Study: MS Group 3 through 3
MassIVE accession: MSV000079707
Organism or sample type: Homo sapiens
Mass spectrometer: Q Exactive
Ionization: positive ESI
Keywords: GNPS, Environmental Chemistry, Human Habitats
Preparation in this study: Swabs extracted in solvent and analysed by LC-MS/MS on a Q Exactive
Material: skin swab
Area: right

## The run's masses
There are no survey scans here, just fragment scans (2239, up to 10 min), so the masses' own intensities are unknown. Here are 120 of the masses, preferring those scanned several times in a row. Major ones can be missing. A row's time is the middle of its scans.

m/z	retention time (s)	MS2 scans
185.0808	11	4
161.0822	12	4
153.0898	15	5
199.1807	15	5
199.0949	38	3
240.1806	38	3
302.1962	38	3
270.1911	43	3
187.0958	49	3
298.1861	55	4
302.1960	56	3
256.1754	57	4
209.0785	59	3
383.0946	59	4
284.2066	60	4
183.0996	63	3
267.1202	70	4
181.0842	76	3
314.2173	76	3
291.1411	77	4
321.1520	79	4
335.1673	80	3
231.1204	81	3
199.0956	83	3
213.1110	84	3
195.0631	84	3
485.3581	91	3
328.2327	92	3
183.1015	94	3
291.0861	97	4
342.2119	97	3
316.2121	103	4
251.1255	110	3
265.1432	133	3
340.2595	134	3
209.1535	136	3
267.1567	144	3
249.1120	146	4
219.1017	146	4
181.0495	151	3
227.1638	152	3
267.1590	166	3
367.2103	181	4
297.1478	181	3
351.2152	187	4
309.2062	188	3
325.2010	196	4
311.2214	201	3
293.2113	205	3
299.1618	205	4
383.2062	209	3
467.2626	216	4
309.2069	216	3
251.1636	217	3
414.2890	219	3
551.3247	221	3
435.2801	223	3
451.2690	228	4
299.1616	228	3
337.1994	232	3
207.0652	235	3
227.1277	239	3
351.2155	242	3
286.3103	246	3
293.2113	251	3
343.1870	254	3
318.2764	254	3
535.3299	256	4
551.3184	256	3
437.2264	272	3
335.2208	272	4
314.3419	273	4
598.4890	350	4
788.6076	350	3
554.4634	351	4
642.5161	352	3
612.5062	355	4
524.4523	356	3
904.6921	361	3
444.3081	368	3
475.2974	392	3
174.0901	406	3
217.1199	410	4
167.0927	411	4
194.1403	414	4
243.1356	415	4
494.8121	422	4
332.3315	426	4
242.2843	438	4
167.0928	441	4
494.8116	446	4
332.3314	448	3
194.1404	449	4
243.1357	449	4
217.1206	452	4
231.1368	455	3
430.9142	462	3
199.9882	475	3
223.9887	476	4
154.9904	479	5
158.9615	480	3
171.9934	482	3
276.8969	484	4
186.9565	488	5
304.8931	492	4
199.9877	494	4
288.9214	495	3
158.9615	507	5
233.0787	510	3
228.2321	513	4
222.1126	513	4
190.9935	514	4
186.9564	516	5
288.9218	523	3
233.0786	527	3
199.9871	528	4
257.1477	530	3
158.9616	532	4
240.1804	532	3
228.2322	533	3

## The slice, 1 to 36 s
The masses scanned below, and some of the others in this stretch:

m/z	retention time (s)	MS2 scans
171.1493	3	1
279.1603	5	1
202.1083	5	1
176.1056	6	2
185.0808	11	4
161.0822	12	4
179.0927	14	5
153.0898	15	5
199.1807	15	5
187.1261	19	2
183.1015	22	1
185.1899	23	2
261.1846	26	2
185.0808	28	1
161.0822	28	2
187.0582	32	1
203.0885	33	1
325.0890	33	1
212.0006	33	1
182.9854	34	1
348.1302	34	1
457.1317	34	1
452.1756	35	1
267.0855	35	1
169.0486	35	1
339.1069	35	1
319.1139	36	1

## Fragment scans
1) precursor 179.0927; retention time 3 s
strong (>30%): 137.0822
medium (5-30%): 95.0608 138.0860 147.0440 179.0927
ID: Ion formula probably C8H11N4O+. Estimated probability 0.80.
Peak assignments: 179.0927 C8H11N4O+ (precursor) | 137.0822 C6H9N4+ (loss of C2H2O) | 95.0608 C5H7N2+ (loss of C3H4N2O)

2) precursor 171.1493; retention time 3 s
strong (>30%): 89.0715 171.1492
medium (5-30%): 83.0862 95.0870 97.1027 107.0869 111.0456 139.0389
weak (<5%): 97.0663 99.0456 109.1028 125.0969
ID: Ion C9H19N2O+, likely [M+H]+ of C9H18N2O; structure open. Estimated probability 0.90.
Peak assignments: 171.1492 C9H19N2O+ (precursor) | 125.0969 C8H13O+ (loss of CH6N2) | 89.0715 C3H9N2O+ (loss of C6H10) | 83.0862 C6H11+ (loss of C3H8N2O)
Possible structures for C9H18N2O [M+H]+ (probability): 3-Cyclohexyl-1,1-dimethylurea, CN(C)C(=O)NC1CCCCC1: 0.25 | 1-Cyclohexyl-3-ethylurea, CCNC(=O)NC1CCCCC1: 0.05 | none of these: 0.70

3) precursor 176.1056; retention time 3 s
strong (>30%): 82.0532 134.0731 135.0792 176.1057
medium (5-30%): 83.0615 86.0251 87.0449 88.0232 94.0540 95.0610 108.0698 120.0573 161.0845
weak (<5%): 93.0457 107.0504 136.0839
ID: Ion formula probably C9H15NNaO+. Another ion of the same compound would help confirm this.

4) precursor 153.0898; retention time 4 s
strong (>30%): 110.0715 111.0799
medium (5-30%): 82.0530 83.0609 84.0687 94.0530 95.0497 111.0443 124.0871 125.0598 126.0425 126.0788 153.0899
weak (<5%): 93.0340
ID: Ion formula probably C9H13O2+.

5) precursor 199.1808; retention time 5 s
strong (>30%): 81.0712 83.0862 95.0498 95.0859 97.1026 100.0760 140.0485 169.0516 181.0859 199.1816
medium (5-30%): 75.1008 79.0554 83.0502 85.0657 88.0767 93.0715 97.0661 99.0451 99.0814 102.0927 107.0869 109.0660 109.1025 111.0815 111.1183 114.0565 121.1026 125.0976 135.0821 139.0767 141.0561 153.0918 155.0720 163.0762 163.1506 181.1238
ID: Ion formula probably C11H23N2O+. The call may need more than this one scan.

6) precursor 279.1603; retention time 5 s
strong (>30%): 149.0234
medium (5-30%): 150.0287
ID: [M+H]+ of C16H22O4; a weak lead is Dibutyl phthalate, CCCCOC(=O)c1ccccc1C(=O)OCCCC or something close to it. Estimated probability 0.63. Class: Benzene and substituted derivatives. This scan alone may not settle the call.
Peak assignments: 149.0234 C8H5O3+

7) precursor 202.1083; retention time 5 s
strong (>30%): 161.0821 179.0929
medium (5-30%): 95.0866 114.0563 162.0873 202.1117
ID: The ion is C10H12N5+. This scan alone may not settle the call. Estimated probability 0.97.
Peak assignments: 161.0821 C8H9N4+ (loss of C2H3N)

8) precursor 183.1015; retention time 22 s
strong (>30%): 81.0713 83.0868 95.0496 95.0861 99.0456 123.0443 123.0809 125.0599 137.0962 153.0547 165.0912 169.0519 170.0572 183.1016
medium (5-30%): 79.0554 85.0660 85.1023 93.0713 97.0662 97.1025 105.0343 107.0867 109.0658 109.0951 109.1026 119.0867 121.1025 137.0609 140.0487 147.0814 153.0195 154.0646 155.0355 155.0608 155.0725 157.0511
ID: Ion C10H15O3+, likely [M+H]+ of C10H14O3; structure open. Estimated probability 0.85.
Peak assignments: 183.1016 C10H15O3+ (precursor) | 165.0912 C10H13O2+ (loss of H2O) | 153.0547 C8H9O3+ (loss of C2H6) | 147.0814 C10H11O+ (loss of 2 H2O) | 137.0962 C9H13O+ (loss of CH2O2) | 125.0599 C7H9O2+ (loss of C3H6O) | 123.0809 C8H11O+ (loss of C2H4O2) | 123.0443 C7H7O2+ (loss of C3H8O) | 109.0658 C7H9O+ (loss of C3H6O2) | 105.0343 C7H5O+ | 95.0861 C7H11+ (loss of C3H4O3) | 95.0496 C6H7O+ (loss of C4H8O2)

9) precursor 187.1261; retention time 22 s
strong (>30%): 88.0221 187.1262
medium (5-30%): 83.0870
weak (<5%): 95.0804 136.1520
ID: Ion C9H19N2S+, likely [M+H]+ of C9H18N2S; structure open. Estimated probability 0.92.
Peak assignments: 187.1262 C9H19N2S+ (precursor) | 88.0221 C3H6NS+ (loss of C6H13N)
Possible structures for C9H18N2S [M+H]+ (probability): 3-cyclohexyl-1,1-dimethylthiourea, CN(C)C(=S)NC1CCCCC1: 0.28 | 3-butyl-2,3,6,7-tetrahydro-1,4-thiazepin-5-amine, CCCCC1CSCCC(N)=N1: 0.03 | none of these: 0.69

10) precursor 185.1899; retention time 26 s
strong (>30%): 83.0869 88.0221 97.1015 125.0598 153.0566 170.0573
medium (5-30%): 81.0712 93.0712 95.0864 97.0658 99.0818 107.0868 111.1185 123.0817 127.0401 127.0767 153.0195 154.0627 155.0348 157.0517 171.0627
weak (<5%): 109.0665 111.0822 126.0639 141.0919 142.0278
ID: Ion C12H25O+, likely [M+H]+ of C12H24O; structure open. Much of the strong signal is not assigned to this ion.

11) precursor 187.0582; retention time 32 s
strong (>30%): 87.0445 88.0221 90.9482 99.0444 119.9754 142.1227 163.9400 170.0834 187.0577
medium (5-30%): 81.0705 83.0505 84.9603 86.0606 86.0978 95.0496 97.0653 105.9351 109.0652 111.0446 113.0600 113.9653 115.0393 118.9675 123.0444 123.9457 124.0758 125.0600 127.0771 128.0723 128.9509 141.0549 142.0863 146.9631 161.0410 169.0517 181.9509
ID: Fragments with one fitting formula: 115.0393 C5H7O3+, 87.0445 C4H7O2+.

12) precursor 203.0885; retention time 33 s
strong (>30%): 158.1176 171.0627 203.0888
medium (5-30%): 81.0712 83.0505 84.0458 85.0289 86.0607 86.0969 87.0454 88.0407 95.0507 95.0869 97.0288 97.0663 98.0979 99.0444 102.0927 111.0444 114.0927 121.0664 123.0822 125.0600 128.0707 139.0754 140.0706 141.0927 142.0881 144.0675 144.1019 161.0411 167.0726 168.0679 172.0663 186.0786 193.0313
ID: Neutral losses: CH4O to 171.0627, C3H6 to 161.0411. Fragments with one fitting formula: 128.0707 C6H10NO2+.

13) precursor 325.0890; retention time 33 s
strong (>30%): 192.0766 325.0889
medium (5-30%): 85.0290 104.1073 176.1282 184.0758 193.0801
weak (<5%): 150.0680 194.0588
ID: Ion formula probably C13H18NaO8+. Another ion of the same compound would help confirm this. Estimated probability 0.81.
Peak assignments: 325.0889 C13H18NaO8+ (precursor) | 85.0290 C4H5O2+

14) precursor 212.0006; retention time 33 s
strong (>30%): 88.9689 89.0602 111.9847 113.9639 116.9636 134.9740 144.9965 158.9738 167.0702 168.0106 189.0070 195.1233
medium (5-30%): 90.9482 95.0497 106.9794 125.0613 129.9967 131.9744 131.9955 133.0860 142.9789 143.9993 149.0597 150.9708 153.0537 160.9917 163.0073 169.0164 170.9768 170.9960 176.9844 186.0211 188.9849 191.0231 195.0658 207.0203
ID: Likely iron adduct ion: FeC7H10NO3+. Estimated probability 0.93.

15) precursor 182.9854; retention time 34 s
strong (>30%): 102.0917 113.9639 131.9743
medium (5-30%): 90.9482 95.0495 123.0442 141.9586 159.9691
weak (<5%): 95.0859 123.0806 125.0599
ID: Likely iron adduct ion: FeC5H7N2O2+. Estimated probability 0.70.

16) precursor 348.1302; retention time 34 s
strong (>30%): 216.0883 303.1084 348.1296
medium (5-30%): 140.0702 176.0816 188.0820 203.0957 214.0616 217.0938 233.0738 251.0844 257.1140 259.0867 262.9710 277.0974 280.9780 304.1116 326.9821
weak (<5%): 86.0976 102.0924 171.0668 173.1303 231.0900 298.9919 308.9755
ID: Likely Kinetin Riboside, OCC1OC(n2cnc3c(NCc4ccco4)ncnc32)C(O)C1O or a close isomer (C15H17N5O5, [M+H]+). This scan alone may not settle the call. Estimated probability 0.78.
Peak assignments: 348.1296 C15H18N5O5+ (precursor) | 303.1084 C14H15N4O4+ (loss of CH3NO) | 277.0974 C15H11N5O+• | 259.0867 C15H9N5+• | 216.0883 C10H10N5O+ | 214.0616 C11H8N3O2+ | 188.0820 C10H10N3O+ | 176.0816 C9H10N3O+ | 171.0668 C9H7N4+ | 140.0702 C7H10NO2+ | 102.0924 C5H12NO+
Possible structures for C15H17N5O5 [M+H]+ (probability): Kinetin Riboside, OCC1OC(n2cnc3c(NCc4ccco4)ncnc32)C(O)C1O: 0.38 | none of these: 0.62

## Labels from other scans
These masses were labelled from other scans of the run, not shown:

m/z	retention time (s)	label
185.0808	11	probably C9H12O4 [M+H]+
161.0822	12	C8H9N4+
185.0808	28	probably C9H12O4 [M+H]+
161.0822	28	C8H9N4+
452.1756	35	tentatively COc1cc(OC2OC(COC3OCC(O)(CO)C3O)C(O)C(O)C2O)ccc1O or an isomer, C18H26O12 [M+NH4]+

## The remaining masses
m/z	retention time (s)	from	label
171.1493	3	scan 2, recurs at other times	probably C9H18N2O [M+H]+ (perhaps background, or a peak's tail)
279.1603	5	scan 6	tentatively Dibutyl phthalate or an isomer, C16H22O4 [M+H]+, usually a lab contaminant
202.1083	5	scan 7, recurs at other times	probably C10H12N5+ (perhaps background, or a peak's tail)
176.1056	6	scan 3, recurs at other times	tentatively C9H15NNaO+ (perhaps background, or a peak's tail)
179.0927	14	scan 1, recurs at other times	tentatively C8H11N4O+ (perhaps background, or a peak's tail)
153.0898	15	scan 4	tentatively C9H13O2+
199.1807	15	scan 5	tentatively C11H23N2O+
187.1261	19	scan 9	probably C9H18N2S [M+H]+
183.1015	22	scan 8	probably C10H14O3 [M+H]+
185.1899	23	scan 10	probably C12H24O [M+H]+ (the spectrum may be mixed)
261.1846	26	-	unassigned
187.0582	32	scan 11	unassigned
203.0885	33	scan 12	unassigned
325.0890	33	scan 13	tentatively C13H18NaO8+
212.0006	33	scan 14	probably an iron adduct ion
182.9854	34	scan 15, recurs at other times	probably an iron adduct ion (perhaps background, or a peak's tail)
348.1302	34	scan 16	likely Kinetin Riboside or an isomer, C15H17N5O5 [M+H]+
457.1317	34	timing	probably [M+Na]+ of the molecule that gives 452.1756 (C18H26O12)
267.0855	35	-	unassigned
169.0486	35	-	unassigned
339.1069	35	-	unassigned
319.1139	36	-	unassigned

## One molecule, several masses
- At 35 s, 2 masses probably come from one molecule, tentatively COc1cc(OC2OC(COC3OCC(O)(CO)C3O)C(O)C(O)C2O)ccc1O or an isomer (C18H26O12): 452.1756 [M+NH4]+ and 457.1317 [M+Na]+.